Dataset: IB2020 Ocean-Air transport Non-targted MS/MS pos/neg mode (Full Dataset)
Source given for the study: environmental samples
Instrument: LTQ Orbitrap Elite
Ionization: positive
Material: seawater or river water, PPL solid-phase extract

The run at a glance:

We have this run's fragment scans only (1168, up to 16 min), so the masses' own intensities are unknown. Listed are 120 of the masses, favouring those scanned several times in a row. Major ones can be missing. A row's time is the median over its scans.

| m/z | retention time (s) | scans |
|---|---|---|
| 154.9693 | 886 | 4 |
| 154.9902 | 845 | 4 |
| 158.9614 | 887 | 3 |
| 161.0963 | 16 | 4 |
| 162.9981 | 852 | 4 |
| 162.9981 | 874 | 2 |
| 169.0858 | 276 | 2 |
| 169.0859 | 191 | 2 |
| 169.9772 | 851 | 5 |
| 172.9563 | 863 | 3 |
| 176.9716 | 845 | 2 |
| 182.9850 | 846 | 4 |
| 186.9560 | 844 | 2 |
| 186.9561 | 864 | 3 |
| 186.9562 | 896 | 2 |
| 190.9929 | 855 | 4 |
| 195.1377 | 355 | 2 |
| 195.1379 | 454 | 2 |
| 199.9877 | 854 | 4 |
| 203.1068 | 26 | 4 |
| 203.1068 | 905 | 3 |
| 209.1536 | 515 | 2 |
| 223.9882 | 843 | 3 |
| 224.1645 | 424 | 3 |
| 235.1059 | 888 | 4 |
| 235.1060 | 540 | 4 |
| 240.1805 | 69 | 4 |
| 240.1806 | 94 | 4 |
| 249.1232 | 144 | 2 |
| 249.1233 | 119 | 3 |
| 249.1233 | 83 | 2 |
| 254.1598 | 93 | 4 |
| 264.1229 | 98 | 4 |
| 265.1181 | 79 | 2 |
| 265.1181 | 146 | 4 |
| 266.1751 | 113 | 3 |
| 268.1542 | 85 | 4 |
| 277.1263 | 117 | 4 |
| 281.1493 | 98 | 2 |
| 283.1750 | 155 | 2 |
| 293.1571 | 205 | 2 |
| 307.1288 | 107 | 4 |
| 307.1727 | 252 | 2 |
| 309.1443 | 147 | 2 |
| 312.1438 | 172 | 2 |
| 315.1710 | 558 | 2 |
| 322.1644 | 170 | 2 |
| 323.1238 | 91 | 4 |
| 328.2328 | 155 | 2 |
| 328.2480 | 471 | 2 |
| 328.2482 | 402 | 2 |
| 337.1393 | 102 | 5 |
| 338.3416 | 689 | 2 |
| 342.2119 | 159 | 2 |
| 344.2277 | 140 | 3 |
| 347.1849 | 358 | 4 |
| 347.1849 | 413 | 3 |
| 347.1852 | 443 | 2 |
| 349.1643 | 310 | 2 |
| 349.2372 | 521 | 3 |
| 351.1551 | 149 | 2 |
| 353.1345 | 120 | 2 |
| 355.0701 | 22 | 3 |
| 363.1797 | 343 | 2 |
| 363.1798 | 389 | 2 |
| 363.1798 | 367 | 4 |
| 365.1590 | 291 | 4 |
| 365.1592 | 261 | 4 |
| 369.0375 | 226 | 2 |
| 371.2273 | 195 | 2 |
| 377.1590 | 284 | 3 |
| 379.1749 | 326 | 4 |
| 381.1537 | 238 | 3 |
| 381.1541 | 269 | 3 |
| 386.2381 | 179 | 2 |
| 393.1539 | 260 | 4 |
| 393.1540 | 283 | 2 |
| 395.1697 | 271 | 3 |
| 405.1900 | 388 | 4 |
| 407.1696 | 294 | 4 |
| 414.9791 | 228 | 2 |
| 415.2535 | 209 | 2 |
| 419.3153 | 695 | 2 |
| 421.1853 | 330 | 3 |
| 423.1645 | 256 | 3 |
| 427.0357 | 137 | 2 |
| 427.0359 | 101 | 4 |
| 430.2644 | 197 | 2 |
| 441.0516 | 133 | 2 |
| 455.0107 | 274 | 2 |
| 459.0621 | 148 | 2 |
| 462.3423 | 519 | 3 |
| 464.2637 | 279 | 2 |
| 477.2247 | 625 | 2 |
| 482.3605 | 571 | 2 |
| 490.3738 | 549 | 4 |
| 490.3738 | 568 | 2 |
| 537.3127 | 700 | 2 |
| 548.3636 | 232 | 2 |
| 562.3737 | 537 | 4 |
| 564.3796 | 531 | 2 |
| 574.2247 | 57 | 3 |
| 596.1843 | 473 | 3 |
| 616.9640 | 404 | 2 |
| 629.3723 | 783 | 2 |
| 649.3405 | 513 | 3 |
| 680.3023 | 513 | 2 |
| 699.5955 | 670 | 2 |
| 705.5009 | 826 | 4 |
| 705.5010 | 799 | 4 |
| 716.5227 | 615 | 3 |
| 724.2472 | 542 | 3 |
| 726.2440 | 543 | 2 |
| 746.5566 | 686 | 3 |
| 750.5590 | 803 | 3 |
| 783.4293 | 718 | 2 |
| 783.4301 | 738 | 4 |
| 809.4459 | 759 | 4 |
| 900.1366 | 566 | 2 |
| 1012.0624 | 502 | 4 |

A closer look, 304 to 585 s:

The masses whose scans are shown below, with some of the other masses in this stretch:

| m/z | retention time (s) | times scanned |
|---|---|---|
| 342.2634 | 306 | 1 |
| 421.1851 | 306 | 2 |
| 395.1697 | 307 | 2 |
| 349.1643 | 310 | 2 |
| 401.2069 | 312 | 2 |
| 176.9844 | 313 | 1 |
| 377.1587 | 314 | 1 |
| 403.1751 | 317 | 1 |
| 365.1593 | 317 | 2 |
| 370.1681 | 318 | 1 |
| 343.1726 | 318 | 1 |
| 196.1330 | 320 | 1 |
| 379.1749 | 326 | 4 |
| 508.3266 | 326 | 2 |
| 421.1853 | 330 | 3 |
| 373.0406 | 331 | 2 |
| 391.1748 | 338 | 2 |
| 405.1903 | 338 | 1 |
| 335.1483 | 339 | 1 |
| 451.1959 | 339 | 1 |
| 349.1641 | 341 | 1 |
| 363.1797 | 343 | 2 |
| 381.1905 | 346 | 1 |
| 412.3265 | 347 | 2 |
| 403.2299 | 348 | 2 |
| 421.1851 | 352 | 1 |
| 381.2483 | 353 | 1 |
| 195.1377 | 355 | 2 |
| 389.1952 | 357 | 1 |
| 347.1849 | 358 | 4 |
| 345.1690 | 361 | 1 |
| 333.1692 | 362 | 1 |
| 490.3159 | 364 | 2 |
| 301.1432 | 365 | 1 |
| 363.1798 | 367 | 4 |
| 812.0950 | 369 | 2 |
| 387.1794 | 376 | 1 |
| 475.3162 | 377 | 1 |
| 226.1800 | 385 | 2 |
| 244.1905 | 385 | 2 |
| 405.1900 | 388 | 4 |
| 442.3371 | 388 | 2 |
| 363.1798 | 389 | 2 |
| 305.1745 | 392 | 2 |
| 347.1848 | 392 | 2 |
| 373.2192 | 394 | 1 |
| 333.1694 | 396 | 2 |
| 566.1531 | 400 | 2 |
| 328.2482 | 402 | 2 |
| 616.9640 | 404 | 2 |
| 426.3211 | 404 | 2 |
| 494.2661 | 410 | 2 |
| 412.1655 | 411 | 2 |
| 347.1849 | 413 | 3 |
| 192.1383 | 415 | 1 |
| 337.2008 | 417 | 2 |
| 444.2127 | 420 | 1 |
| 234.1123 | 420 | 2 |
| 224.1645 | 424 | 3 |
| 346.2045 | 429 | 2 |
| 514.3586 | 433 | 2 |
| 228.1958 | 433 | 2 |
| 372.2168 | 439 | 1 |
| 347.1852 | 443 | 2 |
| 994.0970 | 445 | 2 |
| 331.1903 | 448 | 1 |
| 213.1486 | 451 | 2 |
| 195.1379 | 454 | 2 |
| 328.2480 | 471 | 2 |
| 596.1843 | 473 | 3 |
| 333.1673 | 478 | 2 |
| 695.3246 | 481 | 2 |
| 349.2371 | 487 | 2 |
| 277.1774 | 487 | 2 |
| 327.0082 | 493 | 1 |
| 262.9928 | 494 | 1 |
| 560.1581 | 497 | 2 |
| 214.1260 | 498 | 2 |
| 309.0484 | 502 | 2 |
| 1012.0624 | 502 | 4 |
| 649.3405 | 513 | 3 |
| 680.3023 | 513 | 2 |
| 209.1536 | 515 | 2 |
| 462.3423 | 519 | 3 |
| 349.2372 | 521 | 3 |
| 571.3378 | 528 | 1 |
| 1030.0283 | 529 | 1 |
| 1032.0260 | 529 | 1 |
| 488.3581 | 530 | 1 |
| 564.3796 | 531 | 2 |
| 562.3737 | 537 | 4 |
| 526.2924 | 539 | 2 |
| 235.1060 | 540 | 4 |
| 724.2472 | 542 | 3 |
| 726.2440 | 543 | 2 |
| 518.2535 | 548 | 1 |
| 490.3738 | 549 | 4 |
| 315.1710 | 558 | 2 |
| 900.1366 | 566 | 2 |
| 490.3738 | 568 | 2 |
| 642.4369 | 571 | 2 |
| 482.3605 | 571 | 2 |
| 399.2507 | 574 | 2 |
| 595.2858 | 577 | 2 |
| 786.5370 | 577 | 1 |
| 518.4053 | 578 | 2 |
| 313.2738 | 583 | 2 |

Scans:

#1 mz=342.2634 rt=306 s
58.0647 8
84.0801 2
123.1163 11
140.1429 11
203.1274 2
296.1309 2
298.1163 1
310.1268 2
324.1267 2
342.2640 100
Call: Ion formula C19H36NO4+; adduct and structure open.
Peaks:
58.0647: C3H8N+
84.0801: C5H10N+
123.1163: C9H15+
140.1429: C9H18N+
203.1274: C10H19O4+ (loss of C9H17N)
342.2640: precursor

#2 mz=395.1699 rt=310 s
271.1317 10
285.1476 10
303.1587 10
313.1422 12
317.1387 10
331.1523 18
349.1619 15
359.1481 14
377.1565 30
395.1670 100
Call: Likely formula C20H26O8 ([M+H]+, ion C20H27O8+).
Peaks:
271.1317: C17H19O3+ (loss of C3H8O5)
285.1476: C18H21O3+ (loss of C2H6O5)
303.1587: C18H23O4+ (loss of C2H4O4)
313.1422: C19H21O4+
331.1523: C19H23O5+ (loss of CH2O2 + H2O)
349.1619: C19H25O6+ (loss of CH2O2)
359.1481: C20H23O6+ (loss of 2 H2O)
377.1565: C20H25O7+ (loss of H2O)
395.1670: precursor

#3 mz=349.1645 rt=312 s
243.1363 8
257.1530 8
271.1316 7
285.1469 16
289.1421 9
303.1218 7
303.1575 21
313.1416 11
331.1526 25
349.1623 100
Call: Ion formula C19H25O6+; adduct and structure open.
Peaks:
243.1363: C16H19O2+ (loss of C3H6O4)
257.1530: C17H21O2+ (loss of C2H4O4)
271.1316: C17H19O3+ (loss of C2H6O3)
285.1469: C18H21O3+ (loss of CH2O2 + H2O)
289.1421: C17H21O4+ (loss of C2H4O2)
303.1218: C17H19O5+ (loss of C2H6O)
303.1575: C18H23O4+ (loss of CH2O2)
313.1416: C19H21O4+ (loss of 2 H2O)
331.1526: C19H23O5+ (loss of H2O)
349.1623: precursor

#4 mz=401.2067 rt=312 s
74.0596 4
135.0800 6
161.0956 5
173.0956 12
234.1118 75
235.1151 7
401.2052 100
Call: Likely formula C22H28N2O5 ([M+H]+, ion C22H29N2O5+).
Peaks:
74.0596: C3H8NO+
135.0800: C9H11O+
161.0956: C11H13O+
173.0956: C12H13O+
234.1118: C13H16NO3+ (loss of C9H13NO2)
401.2052: precursor
Ranked candidates for C22H28N2O5 [M+H]+:
20% CC(Cc1ccc(OCC2CNC(=O)O2)cc1)NCC(O)COc1ccccc1 (in silico)
80% none of these

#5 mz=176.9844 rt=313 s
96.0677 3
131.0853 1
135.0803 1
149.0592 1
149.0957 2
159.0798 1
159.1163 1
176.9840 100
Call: No confident match or formula.

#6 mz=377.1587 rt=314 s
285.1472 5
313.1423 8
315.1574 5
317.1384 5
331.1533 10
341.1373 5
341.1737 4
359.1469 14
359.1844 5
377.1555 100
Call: Ion formula C20H25O7+; adduct and structure open.
Peaks:
285.1472: C18H21O3+ (loss of C2H4O4)
313.1423: C19H21O4+ (loss of CH2O2 + H2O)
315.1574: C19H23O4+ (loss of CH2O3)
331.1533: C19H23O5+ (loss of CH2O2)
341.1373: C20H21O5+ (loss of 2 H2O)
359.1469: C20H23O6+ (loss of H2O)
377.1555: precursor

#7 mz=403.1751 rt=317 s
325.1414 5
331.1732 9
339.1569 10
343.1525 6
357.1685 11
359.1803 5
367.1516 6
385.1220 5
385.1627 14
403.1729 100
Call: Ion formula C22H27O7+; adduct and structure open.
Peaks:
325.1414: C20H21O4+ (loss of C2H6O3)
339.1569: C21H23O4+ (loss of CH2O2 + H2O)
343.1525: C20H23O5+ (loss of C2H4O2)
357.1685: C21H25O5+ (loss of CH2O2)
367.1516: C22H23O5+ (loss of 2 H2O)
385.1627: C22H25O6+ (loss of H2O)
403.1729: precursor

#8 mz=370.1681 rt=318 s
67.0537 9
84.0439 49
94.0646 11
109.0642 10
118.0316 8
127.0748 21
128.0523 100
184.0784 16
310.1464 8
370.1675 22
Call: Likely formula C18H27NO5S ([M+H]+, ion C18H28NO5S+).
Peaks:
67.0537: C5H7+
84.0439: C4H6NO+
94.0646: C6H8N+
109.0642: C7H9O+
118.0316: C4H8NOS+
127.0748: C7H11O2+
128.0523: C6H10NS+
184.0784: C9H14NOS+ (loss of C9H14O4)
310.1464: C16H24NO3S+ (loss of C2H4O2)
370.1675: precursor

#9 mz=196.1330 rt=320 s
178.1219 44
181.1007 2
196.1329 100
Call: Ion formula C11H18NO2+; adduct and structure open.
Peaks:
178.1219: C11H16NO+ (loss of H2O)
196.1329: precursor

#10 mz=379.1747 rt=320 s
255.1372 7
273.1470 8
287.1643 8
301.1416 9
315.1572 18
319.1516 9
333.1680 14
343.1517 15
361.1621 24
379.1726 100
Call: Likely formula C20H26O7 ([M+H]+, ion C20H27O7+).
Peaks:
255.1372: C17H19O2+ (loss of C3H8O5)
273.1470: C17H21O3+ (loss of C3H6O4)
301.1416: C18H21O4+ (loss of C2H6O3)
315.1572: C19H23O4+ (loss of CH2O2 + H2O)
319.1516: C18H23O5+ (loss of C2H4O2)
333.1680: C19H25O5+ (loss of CH2O2)
343.1517: C20H23O5+ (loss of 2 H2O)
361.1621: C20H25O6+ (loss of H2O)
379.1726: precursor

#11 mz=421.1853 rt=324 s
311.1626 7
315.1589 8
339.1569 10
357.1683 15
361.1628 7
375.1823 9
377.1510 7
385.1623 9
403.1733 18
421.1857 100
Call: Likely formula C22H28O8 ([M+H]+, ion C22H29O8+).
Peaks:
311.1626: C20H23O3+ (loss of C2H6O5)
315.1589: C19H23O4+ (loss of C3H6O4)
339.1569: C21H23O4+
357.1683: C21H25O5+ (loss of CH2O2 + H2O)
361.1628: C20H25O6+ (loss of C2H4O2)
385.1623: C22H25O6+ (loss of 2 H2O)
403.1733: C22H27O7+ (loss of H2O)
421.1857: precursor

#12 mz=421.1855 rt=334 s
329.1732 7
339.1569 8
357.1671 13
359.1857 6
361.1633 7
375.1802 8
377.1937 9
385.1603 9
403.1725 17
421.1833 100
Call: Ion formula C22H29O8+; adduct and structure open.
Peaks:
329.1732: C20H25O4+ (loss of C2H4O4)
339.1569: C21H23O4+
357.1671: C21H25O5+ (loss of CH2O2 + H2O)
361.1633: C20H25O6+ (loss of C2H4O2)
377.1937: C21H29O6+ (loss of CO2)
403.1725: C22H27O7+ (loss of H2O)
421.1833: precursor

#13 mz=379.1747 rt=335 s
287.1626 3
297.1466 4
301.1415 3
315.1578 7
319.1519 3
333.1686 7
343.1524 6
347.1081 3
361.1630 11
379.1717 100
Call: Likely formula C20H26O7 ([M+H]+, ion C20H27O7+).
Peaks:
287.1626: C18H23O3+ (loss of C2H4O4)
297.1466: C19H21O3+
301.1415: C18H21O4+ (loss of C2H6O3)
315.1578: C19H23O4+ (loss of CH2O2 + H2O)
319.1519: C18H23O5+ (loss of C2H4O2)
333.1686: C19H25O5+ (loss of CH2O2)
343.1524: C20H23O5+ (loss of 2 H2O)
361.1630: C20H25O6+ (loss of H2O)
379.1717: precursor

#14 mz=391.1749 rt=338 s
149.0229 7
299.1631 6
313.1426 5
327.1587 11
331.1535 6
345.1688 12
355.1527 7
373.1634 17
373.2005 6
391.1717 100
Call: Ion formula C21H27O7+; adduct and structure open.
Peaks:
149.0229: C8H5O3+
299.1631: C19H23O3+ (loss of C2H4O4)
313.1426: C19H21O4+ (loss of C2H6O3)
327.1587: C20H23O4+ (loss of CH2O2 + H2O)
331.1535: C19H23O5+ (loss of C2H4O2)
345.1688: C20H25O5+ (loss of CH2O2)
355.1527: C21H23O5+ (loss of 2 H2O)
373.1634: C21H25O6+ (loss of H2O)
391.1717: precursor

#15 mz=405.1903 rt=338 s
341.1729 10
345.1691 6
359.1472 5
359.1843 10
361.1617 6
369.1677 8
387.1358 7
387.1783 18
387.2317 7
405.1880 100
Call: Likely formula C22H28O7 ([M+H]+, ion C22H29O7+).
Peaks:
341.1729: C21H25O4+ (loss of CH2O2 + H2O)
345.1691: C20H25O5+ (loss of C2H4O2)
359.1472: C20H23O6+ (loss of C2H6O)
359.1843: C21H27O5+ (loss of CH2O2)
361.1617: C20H25O6+ (loss of C2H4O)
369.1677: C22H25O5+ (loss of 2 H2O)
387.1783: C22H27O6+ (loss of H2O)
405.1880: precursor

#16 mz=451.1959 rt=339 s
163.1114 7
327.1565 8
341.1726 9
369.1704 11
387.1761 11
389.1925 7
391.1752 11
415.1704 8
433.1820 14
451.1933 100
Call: Ion formula C23H31O9+; adduct and structure open.
Peaks:
163.1114: C11H15O+
327.1565: C20H23O4+ (loss of C3H8O5)
341.1726: C21H25O4+ (loss of C2H6O5)
389.1925: C22H29O6+ (loss of CH2O3)
433.1820: C23H29O8+ (loss of H2O)
451.1933: precursor

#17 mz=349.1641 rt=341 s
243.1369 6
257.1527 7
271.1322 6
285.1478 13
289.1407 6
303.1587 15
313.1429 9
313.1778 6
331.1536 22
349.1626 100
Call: Likely formula C19H24O6 ([M+H]+, ion C19H25O6+).
Peaks:
243.1369: C16H19O2+ (loss of C3H6O4)
257.1527: C17H21O2+ (loss of C2H4O4)
271.1322: C17H19O3+ (loss of C2H6O3)
285.1478: C18H21O3+ (loss of CH2O2 + H2O)
303.1587: C18H23O4+ (loss of CH2O2)
313.1429: C19H21O4+ (loss of 2 H2O)
331.1536: C19H23O5+ (loss of H2O)
349.1626: precursor

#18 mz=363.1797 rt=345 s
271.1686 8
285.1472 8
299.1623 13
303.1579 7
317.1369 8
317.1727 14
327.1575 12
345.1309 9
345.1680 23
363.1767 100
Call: Ion formula C20H27O6+; adduct and structure open.
Peaks:
271.1686: C18H23O2+ (loss of C2H4O4)
285.1472: C18H21O3+ (loss of C2H6O3)
299.1623: C19H23O3+ (loss of CH2O2 + H2O)
303.1579: C18H23O4+ (loss of C2H4O2)
317.1369: C18H21O5+ (loss of C2H6O)
317.1727: C19H25O4+ (loss of CH2O2)
327.1575: C20H23O4+ (loss of 2 H2O)
345.1680: C20H25O5+ (loss of H2O)
363.1767: precursor

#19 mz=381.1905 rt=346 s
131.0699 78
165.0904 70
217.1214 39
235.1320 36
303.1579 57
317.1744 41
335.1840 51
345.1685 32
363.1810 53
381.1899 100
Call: Likely formula C20H28O7 ([M+H]+, ion C20H29O7+).
Peaks:
131.0699: C6H11O3+
165.0904: C10H13O2+
217.1214: C14H17O2+ (loss of C6H12O5)
235.1320: C14H19O3+ (loss of C6H10O4)
303.1579: C18H23O4+ (loss of C2H6O3)
317.1744: C19H25O4+ (loss of CH2O2 + H2O)
335.1840: C19H27O5+ (loss of CH2O2)
345.1685: C20H25O5+ (loss of 2 H2O)
381.1899: precursor

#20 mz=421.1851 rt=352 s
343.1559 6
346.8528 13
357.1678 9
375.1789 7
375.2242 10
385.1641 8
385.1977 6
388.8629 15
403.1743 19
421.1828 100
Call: Ion formula C22H29O8+; adduct and structure open.
Peaks:
357.1678: C21H25O5+ (loss of CH2O2 + H2O)
375.1789: C21H27O6+ (loss of CH2O2)
385.1641: C22H25O6+ (loss of 2 H2O)
403.1743: C22H27O7+ (loss of H2O)
421.1828: precursor

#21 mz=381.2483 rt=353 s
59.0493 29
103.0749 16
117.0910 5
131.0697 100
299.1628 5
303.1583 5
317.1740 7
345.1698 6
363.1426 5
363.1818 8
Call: Ion formula C18H37O8+; adduct and structure open.
Peaks:
59.0493: C3H7O+
103.0749: C5H11O2+
117.0910: C6H13O2+
131.0697: C6H11O3+

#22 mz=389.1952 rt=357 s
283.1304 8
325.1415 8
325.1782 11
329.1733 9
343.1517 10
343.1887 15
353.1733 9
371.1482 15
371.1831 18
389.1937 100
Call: Likely formula C22H28O6 ([M+H]+, ion C22H29O6+).
Peaks:
283.1304: C18H19O3+ (loss of C4H10O3)
325.1415: C20H21O4+
325.1782: C21H25O3+ (loss of CH2O2 + H2O)
329.1733: C20H25O4+ (loss of C2H4O2)
343.1517: C20H23O5+ (loss of C2H6O)
343.1887: C21H27O4+ (loss of CH2O2)
353.1733: C22H25O4+ (loss of 2 H2O)
371.1831: C22H27O5+ (loss of H2O)
389.1937: precursor

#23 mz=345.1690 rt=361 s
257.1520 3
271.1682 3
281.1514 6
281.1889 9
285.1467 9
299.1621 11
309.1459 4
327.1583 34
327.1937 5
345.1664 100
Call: Ion formula C20H25O5+; adduct and structure open.
Peaks:
257.1520: C17H21O2+ (loss of C3H4O3)
271.1682: C18H23O2+ (loss of C2H2O3)
281.1514: C19H21O2+ (loss of CH2O2 + H2O)
285.1467: C18H21O3+ (loss of C2H4O2)
299.1621: C19H23O3+ (loss of CH2O2)
309.1459: C20H21O3+ (loss of 2 H2O)
327.1583: C20H23O4+ (loss of H2O)
345.1664: precursor

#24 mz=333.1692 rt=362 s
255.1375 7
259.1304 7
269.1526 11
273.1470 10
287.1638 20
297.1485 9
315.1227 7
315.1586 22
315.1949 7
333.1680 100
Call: Ion formula C19H25O5+; adduct and structure open.
Peaks:
255.1375: C17H19O2+ (loss of C2H6O3)
269.1526: C18H21O2+ (loss of CH2O2 + H2O)
273.1470: C17H21O3+ (loss of C2H4O2)
287.1638: C18H23O3+ (loss of CH2O2)
315.1586: C19H23O4+ (loss of H2O)
333.1680: precursor

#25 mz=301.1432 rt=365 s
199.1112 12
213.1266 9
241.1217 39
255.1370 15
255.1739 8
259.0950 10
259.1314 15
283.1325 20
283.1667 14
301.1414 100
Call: Ion formula C18H21O4+; adduct and structure open.
Peaks:
199.1112: C14H15O+ (loss of C4H6O3)
213.1266: C15H17O+ (loss of C3H4O3)
241.1217: C16H17O2+ (loss of C2H4O2)
255.1370: C17H19O2+ (loss of CH2O2)
259.0950: C15H15O4+ (loss of C3H6)
259.1314: C16H19O3+ (loss of C2H2O)
283.1325: C18H19O3+ (loss of H2O)
301.1414: precursor

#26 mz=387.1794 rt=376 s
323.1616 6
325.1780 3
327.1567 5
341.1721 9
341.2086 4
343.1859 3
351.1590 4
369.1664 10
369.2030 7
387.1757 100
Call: Neutral losses: H2O to 369.1664, CH2O2 to 341.1721, C2H4O2 to 327.1567, CH2O2 + H2O to 323.1616.

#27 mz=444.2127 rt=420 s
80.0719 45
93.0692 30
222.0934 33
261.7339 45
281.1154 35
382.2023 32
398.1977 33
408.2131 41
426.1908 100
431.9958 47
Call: Tentative composition C23H30N3O6+. Another ion of the same compound would help confirm this.

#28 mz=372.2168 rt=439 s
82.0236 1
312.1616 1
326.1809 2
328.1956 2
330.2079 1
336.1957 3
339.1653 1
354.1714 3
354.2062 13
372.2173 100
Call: Tentative composition C22H30NO4+.
Peaks:
354.2062: C22H28NO3+ (loss of H2O)
372.2173: precursor

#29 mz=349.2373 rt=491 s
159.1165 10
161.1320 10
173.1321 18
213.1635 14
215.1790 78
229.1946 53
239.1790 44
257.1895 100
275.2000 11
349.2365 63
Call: Ion formula C21H33O4+; adduct and structure open.
Peaks:
159.1165: C12H15+ (loss of C9H18O4)
161.1320: C12H17+ (loss of C9H16O4)
173.1321: C13H17+ (loss of C8H16O4)
213.1635: C16H21+ (loss of C5H12O4)
215.1790: C16H23+ (loss of C5H10O4)
229.1946: C17H25+ (loss of C4H8O4)
239.1790: C18H23+
257.1895: C18H25O+ (loss of C3H8O3)
275.2000: C18H27O2+ (loss of C3H6O2)
349.2365: precursor

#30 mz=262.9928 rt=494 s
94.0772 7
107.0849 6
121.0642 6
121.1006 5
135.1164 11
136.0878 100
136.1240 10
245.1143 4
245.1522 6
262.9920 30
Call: Not annotated.

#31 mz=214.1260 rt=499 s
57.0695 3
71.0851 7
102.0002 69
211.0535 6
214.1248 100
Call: [M+H]+ of C11H19NOS: Octhilinone, CCCCCCCCn1sccc1=O.
Peaks:
57.0695: C4H9+ (loss of C7H11NOS)
71.0851: C5H11+ (loss of C6H9NOS)
102.0002: C3H4NOS+ (loss of C8H16)
214.1248: precursor
Ranked candidates for C11H19NOS [M+H]+:
97% Octhilinone, CCCCCCCCn1sccc1=O
3% none of these

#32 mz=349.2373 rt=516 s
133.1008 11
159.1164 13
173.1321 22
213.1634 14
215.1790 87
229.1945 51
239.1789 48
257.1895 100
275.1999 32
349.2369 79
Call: Ion formula C21H33O4+; adduct and structure open.
Peaks:
133.1008: C10H13+
159.1164: C12H15+ (loss of C9H18O4)
173.1321: C13H17+ (loss of C8H16O4)
213.1634: C16H21+ (loss of C5H12O4)
215.1790: C16H23+ (loss of C5H10O4)
229.1945: C17H25+ (loss of C4H8O4)
239.1789: C18H23+
257.1895: C18H25O+ (loss of C3H8O3)
275.1999: C18H27O2+ (loss of C3H6O2)
349.2369: precursor

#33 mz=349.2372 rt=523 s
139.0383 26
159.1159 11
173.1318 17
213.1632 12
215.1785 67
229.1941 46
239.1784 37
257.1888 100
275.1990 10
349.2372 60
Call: Ion formula C21H33O4+; adduct and structure open.
Peaks:
139.0383: C7H7O3+
159.1159: C12H15+ (loss of C9H18O4)
173.1318: C13H17+ (loss of C8H16O4)
213.1632: C16H21+ (loss of C5H12O4)
215.1785: C16H23+ (loss of C5H10O4)
229.1941: C17H25+ (loss of C4H8O4)
239.1784: C18H23+
257.1888: C18H25O+ (loss of C3H8O3)
275.1990: C18H27O2+ (loss of C3H6O2)
349.2372: precursor

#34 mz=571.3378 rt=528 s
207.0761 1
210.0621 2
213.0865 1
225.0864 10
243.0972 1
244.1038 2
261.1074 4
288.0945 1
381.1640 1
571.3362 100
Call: Tentatively CCOC1OC(C(=O)N2CCC(N3CCCCC3)CC2)=CC(c2coc3ccccc23)C1CCOCCOCCO (C32H46N2O7, [M+H]+).
Peaks:
207.0761: C10H11N2O3+
210.0621: C9H10N2O4+•
213.0865: C9H13N2O4+
225.0864: C10H13N2O4+
243.0972: C10H15N2O5+
244.1038: C10H16N2O5+•
261.1074: C10H17N2O6+
381.1640: C18H25N2O7+ (loss of C14H22)
571.3362: precursor
Ranked candidates for C32H46N2O7 [M+H]+:
66% CCOC1OC(C(=O)N2CCC(N3CCCCC3)CC2)=CC(c2coc3ccccc23)C1CCOCCOCCO
34% none of these

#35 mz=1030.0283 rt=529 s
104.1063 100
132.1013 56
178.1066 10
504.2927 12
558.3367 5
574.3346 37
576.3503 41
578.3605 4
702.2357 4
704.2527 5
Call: By mass alone: 132.1013 C6H14NO2+, 104.1063 C5H14NO+. Commonly read as 104.1063 (choline), though other structures fit.

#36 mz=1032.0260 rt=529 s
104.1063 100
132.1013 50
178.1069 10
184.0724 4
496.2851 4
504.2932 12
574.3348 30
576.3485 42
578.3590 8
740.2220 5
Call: By mass alone: 132.1013 C6H14NO2+, 104.1063 C5H14NO+. Commonly read as 104.1063 (choline), though other structures fit.

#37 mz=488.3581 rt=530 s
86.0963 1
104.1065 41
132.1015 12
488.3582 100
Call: Likely CCCCCCC=CCCCCCCCC(=O)OCC(O)COC(OCC[N+](C)(C)C)C(=O)[O-] or a close isomer (C26H49NO7, [M+H]+).
Peaks:
104.1065: C5H14NO+
132.1015: C6H14NO2+
488.3582: precursor

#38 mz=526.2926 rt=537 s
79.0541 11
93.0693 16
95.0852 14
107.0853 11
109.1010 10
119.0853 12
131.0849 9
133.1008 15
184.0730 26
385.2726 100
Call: The ion is best explained as C27H45NO7P+.
Peaks:
79.0541: C6H7+
93.0693: C7H9+
95.0852: C7H11+
107.0853: C8H11+
109.1010: C8H13+
119.0853: C9H11+
131.0849: C10H11+
133.1008: C10H13+
184.0730: C5H15NO4P+
385.2726: C25H37O3+ (loss of C2H8NO4P)

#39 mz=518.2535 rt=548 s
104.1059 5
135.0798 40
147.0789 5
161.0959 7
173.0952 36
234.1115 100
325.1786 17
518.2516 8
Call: Tentative composition C31H36NO6+.
Peaks:
104.1059: C5H14NO+
135.0798: C9H11O+
147.0789: C10H11O+
161.0959: C11H13O+
173.0952: C12H13O+
234.1115: C13H16NO3+
325.1786: C21H25O3+ (loss of C10H11NO3)
518.2516: precursor
Ranked candidates for C31H35NO6 [M+H]+:
13% C=CCc1ccccc1OCC(O)COc1ccc(C(C)(C)c2ccc(OCC3CNC(=O)O3)cc2)cc1 (in silico)
87% none of these

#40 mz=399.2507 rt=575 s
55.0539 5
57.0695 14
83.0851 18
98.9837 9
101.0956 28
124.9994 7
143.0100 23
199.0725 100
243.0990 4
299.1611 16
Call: [M+H]+ of Tri(butoxyethyl)phosphate (C18H39O7P); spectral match. CCCCOCCOP(=O)(OCCOCCCC)OCCOCCCC.
Peaks:
57.0695: C4H9+
83.0851: C6H11+
98.9837: H4O4P+
101.0956: C6H13O+
124.9994: C2H6O4P+
143.0100: C2H8O5P+
199.0725: C6H16O5P+
243.0990: C8H20O6P+ (loss of C10H20O)
299.1611: C12H28O6P+ (loss of C6H12O)

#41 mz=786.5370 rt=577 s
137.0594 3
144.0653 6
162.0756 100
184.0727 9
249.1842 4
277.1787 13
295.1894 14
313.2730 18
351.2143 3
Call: By mass alone: 162.0756 C6H12NO4+, 144.0653 C6H10NO3+.

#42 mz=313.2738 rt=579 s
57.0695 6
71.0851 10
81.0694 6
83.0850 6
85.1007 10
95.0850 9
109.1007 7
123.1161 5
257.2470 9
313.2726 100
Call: Ion formula C19H37O3+; adduct and structure open. Likely class: Glycerolipids.
Peaks:
57.0695: C4H9+
71.0851: C5H11+
81.0694: C6H9+
83.0850: C6H11+
85.1007: C6H13+
95.0850: C7H11+
109.1007: C8H13+
123.1161: C9H15+ (loss of C10H22O3)
257.2470: C16H33O2+ (loss of C3H4O)
313.2726: precursor

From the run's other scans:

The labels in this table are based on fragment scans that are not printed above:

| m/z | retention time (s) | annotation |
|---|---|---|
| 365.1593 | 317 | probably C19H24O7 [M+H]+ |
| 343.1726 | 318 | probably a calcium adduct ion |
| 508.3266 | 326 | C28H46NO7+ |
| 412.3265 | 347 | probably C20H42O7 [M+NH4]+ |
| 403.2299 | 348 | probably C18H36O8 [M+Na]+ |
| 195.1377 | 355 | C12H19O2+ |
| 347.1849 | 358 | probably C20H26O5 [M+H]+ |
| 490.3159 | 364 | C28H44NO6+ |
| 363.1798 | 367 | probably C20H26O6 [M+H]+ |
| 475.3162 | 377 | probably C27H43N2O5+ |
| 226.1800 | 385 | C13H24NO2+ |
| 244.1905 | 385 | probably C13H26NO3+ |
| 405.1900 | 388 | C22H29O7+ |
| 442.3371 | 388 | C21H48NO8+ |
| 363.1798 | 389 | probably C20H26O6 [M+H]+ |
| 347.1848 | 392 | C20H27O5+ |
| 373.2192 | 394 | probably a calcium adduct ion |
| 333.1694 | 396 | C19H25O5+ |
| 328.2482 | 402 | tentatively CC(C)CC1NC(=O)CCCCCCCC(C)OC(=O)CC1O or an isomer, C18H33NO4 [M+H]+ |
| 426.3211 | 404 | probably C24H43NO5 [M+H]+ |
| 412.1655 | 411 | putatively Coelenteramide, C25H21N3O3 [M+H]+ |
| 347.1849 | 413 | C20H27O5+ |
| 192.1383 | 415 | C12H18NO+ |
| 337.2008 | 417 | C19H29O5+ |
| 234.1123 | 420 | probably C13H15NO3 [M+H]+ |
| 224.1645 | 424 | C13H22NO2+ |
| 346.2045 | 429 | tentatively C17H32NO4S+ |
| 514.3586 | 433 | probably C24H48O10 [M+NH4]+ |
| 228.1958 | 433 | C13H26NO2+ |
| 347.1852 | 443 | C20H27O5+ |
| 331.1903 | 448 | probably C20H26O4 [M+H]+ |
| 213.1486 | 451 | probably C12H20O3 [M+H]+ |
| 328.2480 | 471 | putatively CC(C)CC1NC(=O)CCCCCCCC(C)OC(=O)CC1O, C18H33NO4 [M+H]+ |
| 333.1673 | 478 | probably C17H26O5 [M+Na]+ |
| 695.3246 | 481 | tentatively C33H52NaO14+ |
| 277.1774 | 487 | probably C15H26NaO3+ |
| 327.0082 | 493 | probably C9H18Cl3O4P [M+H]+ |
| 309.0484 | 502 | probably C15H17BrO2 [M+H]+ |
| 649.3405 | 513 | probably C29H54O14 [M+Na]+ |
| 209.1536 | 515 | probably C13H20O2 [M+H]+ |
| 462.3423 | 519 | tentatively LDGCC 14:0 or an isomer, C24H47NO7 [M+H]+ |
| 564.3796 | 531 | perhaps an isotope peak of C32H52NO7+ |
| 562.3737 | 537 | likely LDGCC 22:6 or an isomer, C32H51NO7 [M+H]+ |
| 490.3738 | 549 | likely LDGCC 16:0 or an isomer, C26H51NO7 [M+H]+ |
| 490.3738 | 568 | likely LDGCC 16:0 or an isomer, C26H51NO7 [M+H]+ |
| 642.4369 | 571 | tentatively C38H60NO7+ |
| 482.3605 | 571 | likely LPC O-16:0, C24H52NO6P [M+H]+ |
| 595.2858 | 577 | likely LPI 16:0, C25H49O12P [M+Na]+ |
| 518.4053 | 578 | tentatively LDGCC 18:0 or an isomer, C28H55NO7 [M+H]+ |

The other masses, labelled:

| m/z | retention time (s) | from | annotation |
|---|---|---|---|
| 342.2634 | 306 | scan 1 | C19H36NO4+ |
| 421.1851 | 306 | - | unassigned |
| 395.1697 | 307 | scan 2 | probably C20H26O8 [M+H]+ |
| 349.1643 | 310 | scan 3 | C19H25O6+ |
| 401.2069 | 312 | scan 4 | probably C22H28N2O5 [M+H]+ |
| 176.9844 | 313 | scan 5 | unassigned |
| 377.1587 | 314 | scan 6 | C20H25O7+ |
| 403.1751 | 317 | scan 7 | C22H27O7+ |
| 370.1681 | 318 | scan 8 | probably C18H27NO5S [M+H]+ |
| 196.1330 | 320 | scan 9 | C11H18NO2+ |
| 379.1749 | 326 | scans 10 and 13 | probably C20H26O7 [M+H]+ |
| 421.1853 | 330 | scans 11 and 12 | probably C22H28O8 [M+H]+ |
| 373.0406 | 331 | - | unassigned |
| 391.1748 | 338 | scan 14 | C21H27O7+ |
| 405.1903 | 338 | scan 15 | probably C22H28O7 [M+H]+ |
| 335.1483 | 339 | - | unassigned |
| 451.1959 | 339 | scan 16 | C23H31O9+ |
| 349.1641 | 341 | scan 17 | probably C19H24O6 [M+H]+ |
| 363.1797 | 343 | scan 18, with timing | probably [M+H-H2O]+ of the molecule that gives 381.1905 (C20H28O7) |
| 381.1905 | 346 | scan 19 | probably C20H28O7 [M+H]+ |
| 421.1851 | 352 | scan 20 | C22H29O8+ |
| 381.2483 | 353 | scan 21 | C18H37O8+ |
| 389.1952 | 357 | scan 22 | probably C22H28O6 [M+H]+ |
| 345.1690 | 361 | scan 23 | C20H25O5+ |
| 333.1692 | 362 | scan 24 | C19H25O5+ |
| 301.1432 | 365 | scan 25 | C18H21O4+ |
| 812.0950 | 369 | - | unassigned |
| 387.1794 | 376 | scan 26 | unassigned |
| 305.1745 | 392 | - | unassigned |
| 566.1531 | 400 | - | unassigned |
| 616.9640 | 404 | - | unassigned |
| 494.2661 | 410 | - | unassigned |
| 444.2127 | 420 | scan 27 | tentatively C23H30N3O6+ |
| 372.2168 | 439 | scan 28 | tentatively C22H30NO4+ |
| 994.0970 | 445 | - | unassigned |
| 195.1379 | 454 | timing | probably [M+H-H2O]+ of the molecule that gives 213.1486 (C12H20O3) |
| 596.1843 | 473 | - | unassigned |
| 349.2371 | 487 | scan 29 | C21H33O4+ |
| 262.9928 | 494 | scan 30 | unassigned |
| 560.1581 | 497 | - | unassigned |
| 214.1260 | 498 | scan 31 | Octhilinone, C11H19NOS [M+H]+, usually a lab contaminant |
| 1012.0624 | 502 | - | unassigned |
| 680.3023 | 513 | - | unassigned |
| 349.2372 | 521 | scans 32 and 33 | C21H33O4+ |
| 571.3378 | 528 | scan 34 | tentatively CCOC1OC(C(=O)N2CCC(N3CCCCC3)CC2)=CC(c2coc3ccccc23)C1CCOCCOCCO, C32H46N2O7 [M+H]+ |
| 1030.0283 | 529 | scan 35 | unassigned |
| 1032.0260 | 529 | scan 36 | unassigned |
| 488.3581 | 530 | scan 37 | likely CCCCCCC=CCCCCCCCC(=O)OCC(O)COC(OCC[N+](C)(C)C)C(=O)[O-] or an isomer, C26H49NO7 [M+H]+ |
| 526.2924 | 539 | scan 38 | C27H45NO7P+ |
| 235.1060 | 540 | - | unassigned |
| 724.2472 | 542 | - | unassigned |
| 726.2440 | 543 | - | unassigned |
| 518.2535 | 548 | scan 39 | tentatively C31H36NO6+ |
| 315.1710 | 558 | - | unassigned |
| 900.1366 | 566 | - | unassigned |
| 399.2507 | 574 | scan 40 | putatively Tri(butoxyethyl)phosphate, C18H39O7P [M+H]+, usually a lab contaminant |
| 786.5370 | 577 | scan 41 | unassigned |
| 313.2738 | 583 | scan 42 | C19H37O3+ |

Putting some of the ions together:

- At 346 s, 2 masses probably come from one molecule, C20H28O7: 381.1905 [M+H]+ and 363.1797 [M+H-H2O]+.
- At 451 s, 2 masses probably come from one molecule, C12H20O3: 213.1486 [M+H]+ and 195.1379 [M+H-H2O]+.